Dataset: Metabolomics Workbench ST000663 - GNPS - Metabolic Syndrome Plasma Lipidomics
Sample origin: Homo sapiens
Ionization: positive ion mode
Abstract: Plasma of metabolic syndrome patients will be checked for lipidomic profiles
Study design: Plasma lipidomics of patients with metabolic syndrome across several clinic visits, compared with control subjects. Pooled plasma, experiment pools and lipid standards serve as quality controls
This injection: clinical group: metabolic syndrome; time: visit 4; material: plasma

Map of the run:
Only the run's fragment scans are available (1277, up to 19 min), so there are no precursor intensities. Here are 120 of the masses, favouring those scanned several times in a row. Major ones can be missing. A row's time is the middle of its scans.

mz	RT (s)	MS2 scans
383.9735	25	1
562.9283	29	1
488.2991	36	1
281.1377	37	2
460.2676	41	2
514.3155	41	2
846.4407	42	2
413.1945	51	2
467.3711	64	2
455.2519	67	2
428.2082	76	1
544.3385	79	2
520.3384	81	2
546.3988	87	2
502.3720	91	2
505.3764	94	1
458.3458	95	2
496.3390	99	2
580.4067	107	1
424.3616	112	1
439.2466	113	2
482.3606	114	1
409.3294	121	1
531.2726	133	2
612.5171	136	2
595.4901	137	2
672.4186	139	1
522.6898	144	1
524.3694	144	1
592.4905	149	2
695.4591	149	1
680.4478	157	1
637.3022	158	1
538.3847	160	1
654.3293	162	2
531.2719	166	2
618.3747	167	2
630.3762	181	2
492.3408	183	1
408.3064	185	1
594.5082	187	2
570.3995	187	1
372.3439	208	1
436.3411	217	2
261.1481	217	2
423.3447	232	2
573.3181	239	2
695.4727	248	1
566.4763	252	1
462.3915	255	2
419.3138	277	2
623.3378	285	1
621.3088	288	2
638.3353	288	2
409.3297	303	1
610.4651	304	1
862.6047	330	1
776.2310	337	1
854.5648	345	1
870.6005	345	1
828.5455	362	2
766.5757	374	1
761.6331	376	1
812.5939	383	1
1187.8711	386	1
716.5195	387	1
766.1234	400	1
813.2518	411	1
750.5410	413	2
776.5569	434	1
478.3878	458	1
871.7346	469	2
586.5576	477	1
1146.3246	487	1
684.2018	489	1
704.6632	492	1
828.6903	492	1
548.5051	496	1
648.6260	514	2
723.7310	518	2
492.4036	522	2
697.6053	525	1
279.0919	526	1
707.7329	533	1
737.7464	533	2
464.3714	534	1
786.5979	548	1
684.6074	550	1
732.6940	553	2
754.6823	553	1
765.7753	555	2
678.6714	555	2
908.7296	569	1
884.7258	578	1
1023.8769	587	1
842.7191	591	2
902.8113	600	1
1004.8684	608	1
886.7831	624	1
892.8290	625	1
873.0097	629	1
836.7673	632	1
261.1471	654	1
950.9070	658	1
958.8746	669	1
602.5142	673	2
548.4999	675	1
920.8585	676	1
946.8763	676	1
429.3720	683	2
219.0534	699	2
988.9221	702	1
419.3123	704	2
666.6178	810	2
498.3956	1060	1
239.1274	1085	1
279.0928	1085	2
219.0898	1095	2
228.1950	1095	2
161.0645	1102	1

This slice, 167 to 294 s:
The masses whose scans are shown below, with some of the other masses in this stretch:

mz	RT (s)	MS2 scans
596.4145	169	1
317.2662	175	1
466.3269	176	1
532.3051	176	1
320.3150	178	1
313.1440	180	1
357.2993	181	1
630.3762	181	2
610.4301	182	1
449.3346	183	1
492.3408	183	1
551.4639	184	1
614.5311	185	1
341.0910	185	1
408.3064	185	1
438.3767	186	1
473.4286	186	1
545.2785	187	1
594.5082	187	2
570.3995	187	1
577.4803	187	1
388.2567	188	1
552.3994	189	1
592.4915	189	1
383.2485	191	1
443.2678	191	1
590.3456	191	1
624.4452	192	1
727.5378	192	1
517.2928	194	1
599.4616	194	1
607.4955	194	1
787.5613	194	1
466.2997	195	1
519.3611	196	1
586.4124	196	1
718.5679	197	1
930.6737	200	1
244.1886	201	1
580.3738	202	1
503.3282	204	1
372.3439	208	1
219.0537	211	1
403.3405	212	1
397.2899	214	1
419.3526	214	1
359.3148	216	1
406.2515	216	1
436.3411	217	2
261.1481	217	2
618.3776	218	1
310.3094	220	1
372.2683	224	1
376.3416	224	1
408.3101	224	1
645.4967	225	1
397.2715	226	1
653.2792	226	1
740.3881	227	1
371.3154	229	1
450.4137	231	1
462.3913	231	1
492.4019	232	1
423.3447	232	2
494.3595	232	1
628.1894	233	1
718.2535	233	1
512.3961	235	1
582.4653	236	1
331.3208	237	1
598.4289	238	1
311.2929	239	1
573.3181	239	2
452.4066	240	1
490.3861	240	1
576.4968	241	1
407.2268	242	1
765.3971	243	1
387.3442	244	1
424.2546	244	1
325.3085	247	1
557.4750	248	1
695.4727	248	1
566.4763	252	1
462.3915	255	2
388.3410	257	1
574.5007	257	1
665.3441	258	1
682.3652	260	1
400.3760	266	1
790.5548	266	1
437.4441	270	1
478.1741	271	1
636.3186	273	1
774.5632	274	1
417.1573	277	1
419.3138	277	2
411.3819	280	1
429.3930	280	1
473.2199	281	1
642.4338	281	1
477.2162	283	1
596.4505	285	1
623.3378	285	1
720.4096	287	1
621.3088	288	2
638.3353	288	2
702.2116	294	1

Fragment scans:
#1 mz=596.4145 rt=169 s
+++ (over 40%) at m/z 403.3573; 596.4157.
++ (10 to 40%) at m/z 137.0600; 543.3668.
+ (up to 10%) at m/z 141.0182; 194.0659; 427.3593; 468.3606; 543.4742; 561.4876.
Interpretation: C33H58NO8+; most likely C33H54O8 as [M+NH4]+. No structure assigned. Estimated probability 0.98.
Peaks:
- 137.0600 C8H9O2+
- 403.3573 C27H47O2+
- 427.3593 C29H47O2+
- 543.3668 C33H51O6+
- 596.4157 C33H58NO8+ precursor

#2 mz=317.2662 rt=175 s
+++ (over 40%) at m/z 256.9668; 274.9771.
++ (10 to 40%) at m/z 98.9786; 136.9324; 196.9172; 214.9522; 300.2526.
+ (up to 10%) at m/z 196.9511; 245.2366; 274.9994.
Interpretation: C18H37O4+; most likely C18H36O4 as [M+H]+. No structure assigned. Much of the strong signal is not assigned to this ion.

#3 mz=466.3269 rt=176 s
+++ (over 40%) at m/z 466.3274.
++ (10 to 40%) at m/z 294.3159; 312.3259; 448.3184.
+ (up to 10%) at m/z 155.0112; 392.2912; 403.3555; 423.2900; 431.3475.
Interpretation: C23H49NO6P+; most likely C23H48NO6P as [M+H]+. No structure assigned. Estimated probability 0.98.
Peaks:
- 294.3159 C20H40N+
- 312.3259 C20H42NO+
- 392.2912 C20H43NO4P+
- 448.3184 C23H47NO5P+
- 466.3274 C23H49NO6P+ precursor

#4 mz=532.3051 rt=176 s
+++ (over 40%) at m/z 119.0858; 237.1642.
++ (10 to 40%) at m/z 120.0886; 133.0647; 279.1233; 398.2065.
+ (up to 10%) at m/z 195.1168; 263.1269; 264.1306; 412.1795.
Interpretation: Small ions: 119.0858 C9H11+.

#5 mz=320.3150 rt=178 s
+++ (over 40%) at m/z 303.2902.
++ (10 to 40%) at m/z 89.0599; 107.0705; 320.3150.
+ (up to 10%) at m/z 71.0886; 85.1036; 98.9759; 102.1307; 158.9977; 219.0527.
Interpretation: Losses from the precursor: NH3 to 303.2902. Small ions: 107.0705 C4H11O3+, 89.0599 C4H9O2+.

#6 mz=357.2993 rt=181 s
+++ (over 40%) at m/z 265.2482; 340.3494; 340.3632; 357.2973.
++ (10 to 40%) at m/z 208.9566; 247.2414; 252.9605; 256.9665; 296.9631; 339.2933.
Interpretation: Unassigned.

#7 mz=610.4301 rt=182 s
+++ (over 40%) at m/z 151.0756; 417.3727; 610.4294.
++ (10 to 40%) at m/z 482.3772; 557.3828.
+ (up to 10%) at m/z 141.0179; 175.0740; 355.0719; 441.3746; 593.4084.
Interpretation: C34H60NO8+; most likely C34H56O8 as [M+NH4]+. No structure assigned. Estimated probability 1.00. Likely class: Prenol lipids.
Peaks:
- 151.0756 C9H11O2+
- 417.3727 C28H49O2+
- 441.3746 C30H49O2+
- 482.3772 C32H50O3+•
- 557.3828 C34H53O6+
- 593.4084 C34H57O8+
- 610.4294 C34H60NO8+ precursor
Structure candidates for C34H56O8 [M+NH4]+, most likely first:
- 0.19 Cc1c(OC2OC(C(=O)O)C(O)C(O)C2O)cc2c(c1C)OC(C)(CCCC(C)CCCC(C)CCCC(C)C)CC2 (in silico)
- 0.81 not listed

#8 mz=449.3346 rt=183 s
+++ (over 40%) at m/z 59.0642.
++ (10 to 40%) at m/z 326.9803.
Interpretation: Ion formula probably C26H45N2O4+. This ion alone may not settle the call.

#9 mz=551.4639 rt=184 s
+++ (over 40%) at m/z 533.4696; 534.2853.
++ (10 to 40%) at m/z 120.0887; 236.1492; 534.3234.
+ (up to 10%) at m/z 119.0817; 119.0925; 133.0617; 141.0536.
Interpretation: Ion formula probably C34H63O5+. A better scan would help confirm this. Much of the strong signal is not assigned to this ion.

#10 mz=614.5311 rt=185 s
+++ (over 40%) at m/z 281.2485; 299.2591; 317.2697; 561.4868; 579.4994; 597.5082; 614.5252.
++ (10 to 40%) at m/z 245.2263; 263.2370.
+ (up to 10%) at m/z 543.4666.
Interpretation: Ion formula C36H72NO6+; adduct and structure open. Estimated probability 0.95.
Peaks:
- 245.2263 C18H29+
- 263.2370 C18H31O+
- 281.2485 C18H33O2+
- 299.2591 C18H35O3+
- 317.2697 C18H37O4+
- 561.4868 C36H65O4+
- 579.4994 C36H67O5+
- 597.5082 C36H69O6+

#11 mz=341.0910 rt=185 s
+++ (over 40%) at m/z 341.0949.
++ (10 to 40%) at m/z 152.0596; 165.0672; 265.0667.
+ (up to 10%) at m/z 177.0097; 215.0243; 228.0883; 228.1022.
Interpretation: C19H18O4P+; most likely C19H17O4P as [M+H]+. No structure assigned.

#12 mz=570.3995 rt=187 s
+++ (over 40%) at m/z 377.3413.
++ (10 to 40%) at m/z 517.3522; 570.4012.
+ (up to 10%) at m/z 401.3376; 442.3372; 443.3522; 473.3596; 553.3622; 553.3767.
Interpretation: [M+NH4]+ of C31H52O8; a weak lead is CCCCCCCCCCCCCCCCCCCc1cc(O)cc(OC2OC(C(=O)O)C(O)C(O)C2O)c1 or something close to it. Estimated probability 0.70.
Peaks:
- 377.3413 C25H45O2+
- 443.3522 C29H47O3+
- 517.3522 C31H49O6+
- 570.4012 C31H56NO8+ precursor

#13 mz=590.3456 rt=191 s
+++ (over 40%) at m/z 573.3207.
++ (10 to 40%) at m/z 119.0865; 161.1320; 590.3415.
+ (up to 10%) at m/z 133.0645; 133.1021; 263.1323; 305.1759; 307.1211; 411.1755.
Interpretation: Formula candidates: C28H52N3O8S+ 0.52. If right, neutral C28H48N2O8S, [M+NH4]+. Assuming C28H52N3O8S+: fragment formulas: 573.3207 C28H49N2O8S+, 307.1211 C13H23O6S+, 305.1759 C18H25O4+, 263.1323 C12H23O4S+, 161.1320 C12H17+, 133.1021 C10H13+, 119.0865 C9H11+. Losses from the precursor: NH3 to 573.3207.

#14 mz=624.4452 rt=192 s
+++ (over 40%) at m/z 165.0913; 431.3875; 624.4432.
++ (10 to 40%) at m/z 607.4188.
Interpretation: C35H62NO8+; most likely C35H58O8 as [M+NH4]+. No structure assigned. Estimated probability 1.00. Likely class: Prenol lipids.
Peaks:
- 165.0913 C10H13O2+
- 431.3875 C29H51O2+
- 607.4188 C35H59O8+
- 624.4432 C35H62NO8+ precursor
Structure candidates for C35H58O8 [M+NH4]+, most likely first:
- 0.23 Cc1c(C)c2c(c(C)c1OC1OC(C(=O)O)C(O)C(O)C1O)CCC(C)(CCCC(C)CCCC(C)CCCC(C)C)O2 (in silico)
- 0.77 not listed

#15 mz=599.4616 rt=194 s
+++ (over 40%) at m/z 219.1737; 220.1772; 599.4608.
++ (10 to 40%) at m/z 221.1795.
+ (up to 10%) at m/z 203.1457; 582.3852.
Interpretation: Ion formula probably C36H64NaO5+. This ion alone may not settle the call.

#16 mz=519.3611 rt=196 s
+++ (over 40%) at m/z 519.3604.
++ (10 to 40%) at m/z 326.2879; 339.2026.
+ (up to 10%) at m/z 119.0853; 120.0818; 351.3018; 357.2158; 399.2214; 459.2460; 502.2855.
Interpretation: Small ions: 120.0818 C8H10N+, 119.0853 C9H11+.

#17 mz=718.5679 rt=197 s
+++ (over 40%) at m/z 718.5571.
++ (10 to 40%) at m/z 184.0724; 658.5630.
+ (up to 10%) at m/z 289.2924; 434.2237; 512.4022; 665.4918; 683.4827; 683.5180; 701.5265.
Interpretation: ether phosphatidylcholine; PC O-32:1; C40H80NO7P; [M+H]+.
Peaks:
- 184.0724 C5H15NO4P+

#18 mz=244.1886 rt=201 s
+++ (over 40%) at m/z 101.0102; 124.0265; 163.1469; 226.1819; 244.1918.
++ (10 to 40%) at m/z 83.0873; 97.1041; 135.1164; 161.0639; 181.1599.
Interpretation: Ion formula probably C13H26NO3+.

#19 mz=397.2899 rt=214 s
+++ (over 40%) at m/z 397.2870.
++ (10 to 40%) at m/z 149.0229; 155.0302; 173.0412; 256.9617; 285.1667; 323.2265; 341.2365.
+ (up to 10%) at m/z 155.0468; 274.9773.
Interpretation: Not annotated.

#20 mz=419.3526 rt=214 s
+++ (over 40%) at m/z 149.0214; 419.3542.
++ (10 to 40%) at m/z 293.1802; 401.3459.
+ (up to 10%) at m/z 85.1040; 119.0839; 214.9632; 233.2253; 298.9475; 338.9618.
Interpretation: Ion formula probably C27H47O3+. A better scan would help confirm this.

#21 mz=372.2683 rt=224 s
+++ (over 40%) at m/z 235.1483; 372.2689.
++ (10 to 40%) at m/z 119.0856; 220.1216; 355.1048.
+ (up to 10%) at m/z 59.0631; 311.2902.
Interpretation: Formula candidates: C27H34N+ 0.47. Small ions: 119.0856 C9H11+.

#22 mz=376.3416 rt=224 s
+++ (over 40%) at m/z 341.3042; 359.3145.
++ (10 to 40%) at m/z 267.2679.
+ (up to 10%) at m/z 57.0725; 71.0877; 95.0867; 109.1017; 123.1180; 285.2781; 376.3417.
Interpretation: C21H46NO4+; most likely C21H42O4 as [M+NH4]+. No structure assigned. Estimated probability 1.00. Likely class: Glycerolipids.
Peaks:
- 267.2679 C18H35O+
- 285.2781 C18H37O2+
- 341.3042 C21H41O3+
- 359.3145 C21H43O4+
- 376.3417 C21H46NO4+ precursor

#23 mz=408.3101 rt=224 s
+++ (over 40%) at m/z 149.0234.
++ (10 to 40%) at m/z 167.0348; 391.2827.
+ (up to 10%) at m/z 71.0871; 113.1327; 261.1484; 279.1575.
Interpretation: C24H42NO4+; most likely C24H38O4 as [M+NH4]+. No structure assigned. Estimated probability 0.87. Likely class: Benzene and substituted derivatives.
Peaks:
- 149.0234 C8H5O3+
- 167.0348 C8H7O4+
- 391.2827 C24H39O4+

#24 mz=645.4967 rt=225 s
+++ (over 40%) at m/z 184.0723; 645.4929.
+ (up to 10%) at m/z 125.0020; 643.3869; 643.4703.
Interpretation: Fragments are those of a sphingomyelin. Mass fits SM 30:2;O2, C35H69N2O6P, as [M+H]+.
Peaks:
- 184.0723 C5H15NO4P+
- 645.4929 C35H70N2O6P+ precursor

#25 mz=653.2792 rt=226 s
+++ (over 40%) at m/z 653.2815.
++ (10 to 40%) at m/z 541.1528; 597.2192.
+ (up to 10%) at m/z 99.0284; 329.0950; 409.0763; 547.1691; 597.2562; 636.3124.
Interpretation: Formula candidates: C32H45O14+ 0.32. Losses from the precursor: C4H8 to 597.2192.

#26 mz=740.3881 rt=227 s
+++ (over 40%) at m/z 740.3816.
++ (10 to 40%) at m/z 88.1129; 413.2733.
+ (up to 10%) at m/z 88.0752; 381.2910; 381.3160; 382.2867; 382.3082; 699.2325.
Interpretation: Small ions: 88.1129 C5H14N+, 88.0752 C4H10NO+.

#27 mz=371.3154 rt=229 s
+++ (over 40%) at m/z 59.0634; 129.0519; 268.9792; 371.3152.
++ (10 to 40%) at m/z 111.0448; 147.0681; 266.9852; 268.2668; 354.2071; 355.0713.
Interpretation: Ion formula C22H43O4+; adduct and structure open. A better scan would help confirm this.

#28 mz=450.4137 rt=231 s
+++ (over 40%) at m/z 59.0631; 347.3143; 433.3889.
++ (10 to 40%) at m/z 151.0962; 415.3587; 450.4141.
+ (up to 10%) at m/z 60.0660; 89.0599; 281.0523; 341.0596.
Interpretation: Losses from the precursor: NH3 to 433.3889. Small ions: 89.0599 C4H9O2+.

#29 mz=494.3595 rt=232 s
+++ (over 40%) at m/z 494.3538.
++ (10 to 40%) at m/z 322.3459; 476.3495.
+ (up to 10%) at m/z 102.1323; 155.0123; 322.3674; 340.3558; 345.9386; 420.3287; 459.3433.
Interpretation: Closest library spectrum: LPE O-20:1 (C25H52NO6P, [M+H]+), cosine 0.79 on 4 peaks; too weak to name it. Losses from the precursor: H2O to 476.3495.

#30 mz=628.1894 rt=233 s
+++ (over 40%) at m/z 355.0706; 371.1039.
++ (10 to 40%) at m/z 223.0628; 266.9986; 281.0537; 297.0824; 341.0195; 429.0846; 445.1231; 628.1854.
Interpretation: Unassigned.

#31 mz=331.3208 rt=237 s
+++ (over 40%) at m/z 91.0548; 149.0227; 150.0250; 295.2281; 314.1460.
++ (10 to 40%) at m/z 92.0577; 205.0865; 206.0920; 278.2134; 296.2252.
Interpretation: Small ions: 91.0548 C7H7+.

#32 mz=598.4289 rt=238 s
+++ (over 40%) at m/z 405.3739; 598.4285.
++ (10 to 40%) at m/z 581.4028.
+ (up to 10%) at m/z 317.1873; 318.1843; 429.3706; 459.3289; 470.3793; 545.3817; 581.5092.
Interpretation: C33H60NO8+; most likely C33H56O8 as [M+NH4]+. No structure assigned. Estimated probability 0.92.
Peaks:
- 318.1843 C22H24NO+
- 405.3739 C27H49O2+
- 545.3817 C33H53O6+
- 581.4028 C33H57O8+
- 598.4285 C33H60NO8+ precursor
Structure candidates for C33H56O8 [M+NH4]+, most likely first:
- 0.21 CCCCCCCCCCCCCCCCCCCCCc1cc(O)cc(OC2OC(C(=O)O)C(O)C(O)C2O)c1 (in silico)
- 0.79 not listed

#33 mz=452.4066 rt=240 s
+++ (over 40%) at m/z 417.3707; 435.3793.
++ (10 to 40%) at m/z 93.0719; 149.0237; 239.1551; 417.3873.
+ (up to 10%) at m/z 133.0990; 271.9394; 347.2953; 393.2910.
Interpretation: Losses from the precursor: H2O + NH3 to 417.3707.

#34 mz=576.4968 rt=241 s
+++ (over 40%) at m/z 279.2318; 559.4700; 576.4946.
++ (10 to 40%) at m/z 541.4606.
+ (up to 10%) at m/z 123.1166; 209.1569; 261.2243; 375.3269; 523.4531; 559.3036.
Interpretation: Formula candidates: C36H66NO4+ 0.91. If right, neutral C36H62O4, [M+NH4]+. Assuming C36H66NO4+: fragments: 559.4700 C36H63O4+, 541.4606 C36H61O3+, 523.4531 C36H59O2+, 375.3269 C25H43O2+, 279.2318 C18H31O2+, 123.1166 C9H15+. Losses from the precursor: H2O + NH3 to 541.4606.

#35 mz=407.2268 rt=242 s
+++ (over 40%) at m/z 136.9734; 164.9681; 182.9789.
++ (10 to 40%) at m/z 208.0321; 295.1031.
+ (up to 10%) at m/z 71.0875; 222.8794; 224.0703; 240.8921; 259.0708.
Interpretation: C20H39O4S2+; most likely C20H38O4S2 as [M+H]+. No structure assigned. Estimated probability 0.91.
Peaks:
- 136.9734 C3H5O2S2+
- 164.9681 C4H5O3S2+
- 182.9789 C4H7O4S2+
- 295.1031 C12H23O4S2+
Structure candidates for C20H38O4S2 [M+H]+, most likely first:
- 0.36 CCCCC(CC)COC(=O)CSSCC(=O)OCC(CC)CCCC
- 0.05 CCCCC(C)CCOC(=O)CSSCC(=O)OCCC(C)CCCC
- 0.05 CC(C)CCC(C)COC(=O)CSSCC(=O)OCC(C)CCC(C)C
- 0.04 octyl 2-[(2-octoxy-2-oxoethyl)disulfanyl]acetate, CCCCCCCCOC(=O)CSSCC(=O)OCCCCCCCC
- 0.04 CCCC(C)C(C)COC(=O)CSSCC(=O)OCC(C)C(C)CCC
- 0.46 not listed

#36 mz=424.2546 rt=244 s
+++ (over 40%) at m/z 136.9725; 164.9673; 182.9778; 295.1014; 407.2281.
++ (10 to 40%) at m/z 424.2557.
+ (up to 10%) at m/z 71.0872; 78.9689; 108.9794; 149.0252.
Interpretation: Appears at about the same time as scan 35, and together they fit one molecule, C20H38O4S2, as [M+H]+ there and [M+NH4]+ here. The ion is then C20H42NO4S2+.
Peaks:
- 136.9725 C3H5O2S2+
- 164.9673 C4H5O3S2+
- 182.9778 C4H7O4S2+
- 407.2281 C20H39O4S2+
- 424.2557 C20H42NO4S2+ precursor
Structure candidates for C20H38O4S2 [M+NH4]+, most likely first:
- 0.29 CCCCC(CC)COC(=O)CSSCC(=O)OCC(CC)CCCC
- 0.14 CC(C)CCCCCOC(=O)CSSCC(=O)OCCCCCC(C)C
- 0.07 octyl 2-[(2-octoxy-2-oxoethyl)disulfanyl]acetate, CCCCCCCCOC(=O)CSSCC(=O)OCCCCCCCC
- 0.04 CCCCC(C)CCOC(=O)CSSCC(=O)OCCC(C)CCCC
- 0.03 CC(C)CCC(C)COC(=O)CSSCC(=O)OCC(C)CCC(C)C
- 0.43 not listed

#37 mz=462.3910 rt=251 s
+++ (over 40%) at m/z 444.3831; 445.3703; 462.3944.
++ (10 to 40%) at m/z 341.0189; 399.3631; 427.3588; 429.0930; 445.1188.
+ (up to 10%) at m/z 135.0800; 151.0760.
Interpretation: Ion formula C29H52NO3+; adduct and structure open. Estimated probability 0.99.
Peaks:
- 135.0800 C9H11O+
- 151.0760 C9H11O2+
- 399.3631 C28H47O+
- 427.3588 C29H47O2+
- 444.3831 C29H50NO2+
- 445.3703 C29H49O3+
- 462.3944 C29H52NO3+ precursor

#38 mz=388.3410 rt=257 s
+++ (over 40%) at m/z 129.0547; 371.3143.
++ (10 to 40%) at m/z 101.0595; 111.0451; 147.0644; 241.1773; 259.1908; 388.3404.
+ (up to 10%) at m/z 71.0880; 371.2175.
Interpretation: Ion formula C22H46NO4+; adduct and structure open. Estimated probability 1.00. Likely class: Fatty Acyls.
Peaks:
- 101.0595 C5H9O2+
- 111.0451 C6H7O2+
- 129.0547 C6H9O3+
- 147.0644 C6H11O4+
- 259.1908 C14H27O4+
- 371.3143 C22H43O4+
- 388.3404 C22H46NO4+ precursor

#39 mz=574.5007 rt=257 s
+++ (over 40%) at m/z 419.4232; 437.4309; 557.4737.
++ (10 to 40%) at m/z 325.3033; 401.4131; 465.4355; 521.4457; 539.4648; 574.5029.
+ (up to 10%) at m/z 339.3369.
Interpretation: Losses from the precursor: H2O + NH3 to 539.4648.

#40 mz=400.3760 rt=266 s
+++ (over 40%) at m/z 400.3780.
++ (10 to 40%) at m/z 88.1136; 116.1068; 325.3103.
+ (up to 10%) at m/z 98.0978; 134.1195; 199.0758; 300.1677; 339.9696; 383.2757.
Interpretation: Ion formula probably C24H50NO3+. A better scan would help confirm this.

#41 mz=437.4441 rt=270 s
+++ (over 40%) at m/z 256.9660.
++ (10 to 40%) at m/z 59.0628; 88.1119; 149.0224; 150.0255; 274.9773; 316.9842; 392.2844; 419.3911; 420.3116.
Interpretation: Ion formula probably C28H57N2O+. A better scan would help confirm this. Much of the strong signal is not assigned to this ion.

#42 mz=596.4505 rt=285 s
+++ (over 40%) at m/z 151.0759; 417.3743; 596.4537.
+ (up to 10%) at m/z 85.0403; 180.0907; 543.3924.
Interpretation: C34H62NO7+; most likely C34H58O7 as [M+NH4]+. No structure assigned. Estimated probability 0.96. Likely class: Prenol lipids.
Peaks:
- 151.0759 C9H11O2+
- 417.3743 C28H49O2+
- 596.4537 C34H62NO7+ precursor
Structure candidates for C34H58O7 [M+NH4]+, most likely first:
- 0.08 Cc1c(OC2OC(CO)C(O)C(O)C2O)cc2c(c1C)OC(C)(CCCC(C)CCCC(C)CCCC(C)C)CC2 (in silico)
- 0.05 Cc1c(C)c2c(c(C3OC(CO)C(O)C(O)C3O)c1O)CCC(C)(CCCC(C)CCCC(C)CCCC(C)C)O2
- 0.87 not listed

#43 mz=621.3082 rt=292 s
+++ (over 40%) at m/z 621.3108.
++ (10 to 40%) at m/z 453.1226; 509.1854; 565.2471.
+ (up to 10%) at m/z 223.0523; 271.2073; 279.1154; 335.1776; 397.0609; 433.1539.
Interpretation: C33H51O7P2+; most likely C33H50O7P2 as [M+H]+. No structure assigned. Estimated probability 0.95. Likely class: Benzene and substituted derivatives.
Peaks:
- 223.0523 C11H12O3P+
- 271.2073 C19H27O+
- 397.0609 C17H19O7P2+
- 433.1539 C19H31O7P2+
- 453.1226 C21H27O7P2+
- 509.1854 C25H35O7P2+
- 565.2471 C29H43O7P2+
- 621.3108 C33H51O7P2+ precursor

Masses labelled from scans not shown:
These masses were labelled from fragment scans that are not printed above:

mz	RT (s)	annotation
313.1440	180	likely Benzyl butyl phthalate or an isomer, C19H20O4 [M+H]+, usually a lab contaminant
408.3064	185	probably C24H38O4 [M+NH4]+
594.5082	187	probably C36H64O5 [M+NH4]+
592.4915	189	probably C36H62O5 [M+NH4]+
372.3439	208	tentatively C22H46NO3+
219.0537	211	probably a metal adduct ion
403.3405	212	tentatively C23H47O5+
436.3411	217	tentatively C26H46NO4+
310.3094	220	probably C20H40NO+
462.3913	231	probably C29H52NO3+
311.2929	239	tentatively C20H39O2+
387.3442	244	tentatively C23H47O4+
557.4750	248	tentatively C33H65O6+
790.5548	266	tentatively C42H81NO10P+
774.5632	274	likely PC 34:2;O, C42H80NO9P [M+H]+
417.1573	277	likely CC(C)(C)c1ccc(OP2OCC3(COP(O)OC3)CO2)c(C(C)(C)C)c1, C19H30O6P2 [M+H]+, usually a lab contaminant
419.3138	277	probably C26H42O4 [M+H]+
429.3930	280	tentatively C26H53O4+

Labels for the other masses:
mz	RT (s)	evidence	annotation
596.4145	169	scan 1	probably C33H54O8 [M+NH4]+
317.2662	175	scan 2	probably C18H36O4 [M+H]+ (the spectrum may be mixed)
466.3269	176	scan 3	probably C23H48NO6P [M+H]+
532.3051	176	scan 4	unlabelled
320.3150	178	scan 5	unlabelled
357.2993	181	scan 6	unlabelled
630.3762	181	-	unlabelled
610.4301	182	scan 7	probably C34H56O8 [M+NH4]+
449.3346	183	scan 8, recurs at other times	tentatively C26H45N2O4+ (perhaps background, or a peak's tail)
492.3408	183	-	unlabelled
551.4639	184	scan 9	tentatively C34H63O5+ (the spectrum may be mixed)
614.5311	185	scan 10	C36H72NO6+
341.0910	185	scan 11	probably C19H17O4P [M+H]+
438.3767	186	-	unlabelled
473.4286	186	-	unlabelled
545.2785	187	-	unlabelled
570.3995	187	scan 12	tentatively CCCCCCCCCCCCCCCCCCCc1cc(O)cc(OC2OC(C(=O)O)C(O)C(O)C2O)c1 or an isomer, C31H52O8 [M+NH4]+
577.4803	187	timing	probably [M+H]+ of the molecule that gives 594.5082 (C36H64O5)
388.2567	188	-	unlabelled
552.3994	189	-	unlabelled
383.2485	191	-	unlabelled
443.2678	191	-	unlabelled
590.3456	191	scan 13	unlabelled
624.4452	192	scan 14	probably C35H58O8 [M+NH4]+
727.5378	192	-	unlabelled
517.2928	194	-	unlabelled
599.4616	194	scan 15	tentatively C36H64NaO5+
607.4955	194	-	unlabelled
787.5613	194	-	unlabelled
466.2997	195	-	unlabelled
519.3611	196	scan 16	unlabelled
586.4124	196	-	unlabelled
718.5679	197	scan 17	PC O-32:1, C40H80NO7P [M+H]+
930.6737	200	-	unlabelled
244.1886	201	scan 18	tentatively C13H26NO3+
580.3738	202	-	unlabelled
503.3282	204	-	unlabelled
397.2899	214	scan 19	unlabelled
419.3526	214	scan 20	tentatively C27H47O3+
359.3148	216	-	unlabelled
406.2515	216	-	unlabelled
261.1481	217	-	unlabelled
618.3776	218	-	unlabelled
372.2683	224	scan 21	unlabelled
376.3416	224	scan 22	probably C21H42O4 [M+NH4]+
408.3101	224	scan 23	probably C24H38O4 [M+NH4]+
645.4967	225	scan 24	SM 30:2;O2, C35H69N2O6P [M+H]+
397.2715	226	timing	probably [M+K]+ of the molecule that gives 376.3416 (C21H42O4)
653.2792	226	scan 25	unlabelled
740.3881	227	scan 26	unlabelled
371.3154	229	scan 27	probably C22H43O4+
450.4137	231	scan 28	unlabelled
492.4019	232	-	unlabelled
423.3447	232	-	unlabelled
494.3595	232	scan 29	unlabelled
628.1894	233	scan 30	unlabelled
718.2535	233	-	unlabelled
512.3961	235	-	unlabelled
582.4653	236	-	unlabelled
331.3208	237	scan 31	unlabelled
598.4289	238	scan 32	probably C33H56O8 [M+NH4]+
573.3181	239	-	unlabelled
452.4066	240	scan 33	unlabelled
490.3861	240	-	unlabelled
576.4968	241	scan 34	unlabelled
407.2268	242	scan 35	probably C20H38O4S2 [M+H]+
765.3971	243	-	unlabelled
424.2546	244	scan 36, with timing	probably [M+NH4]+ of the molecule that gives 407.2268 (C20H38O4S2)
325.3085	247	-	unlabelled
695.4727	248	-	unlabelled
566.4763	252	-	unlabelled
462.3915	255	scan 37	C29H52NO3+
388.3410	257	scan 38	C22H46NO4+
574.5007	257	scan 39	unlabelled
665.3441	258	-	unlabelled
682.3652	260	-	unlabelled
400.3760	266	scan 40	tentatively C24H50NO3+
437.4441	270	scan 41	tentatively C28H57N2O+ (the spectrum may be mixed)
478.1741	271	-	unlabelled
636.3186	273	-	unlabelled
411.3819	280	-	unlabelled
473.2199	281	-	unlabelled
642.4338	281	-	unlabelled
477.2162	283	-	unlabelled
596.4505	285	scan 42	probably C34H58O7 [M+NH4]+
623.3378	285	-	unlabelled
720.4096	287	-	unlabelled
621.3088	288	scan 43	probably C33H50O7P2 [M+H]+
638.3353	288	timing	probably [M+NH4]+ of the molecule that gives 621.3088 (C33H50O7P2)
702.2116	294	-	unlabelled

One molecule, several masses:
- At 187 s, 2 masses probably come from one molecule, C36H64O5: 594.5082 [M+NH4]+ and 577.4803 [M+H]+.
- At 224 s, 2 masses probably come from one molecule, C21H42O4: 376.3416 [M+NH4]+ and 397.2715 [M+K]+.
- At 242 s, 2 masses probably come from one molecule, C20H38O4S2: 407.2268 [M+H]+ and 424.2546 [M+NH4]+.
- At 288 s, 2 masses probably come from one molecule, C33H50O7P2: 621.3088 [M+H]+ and 638.3353 [M+NH4]+.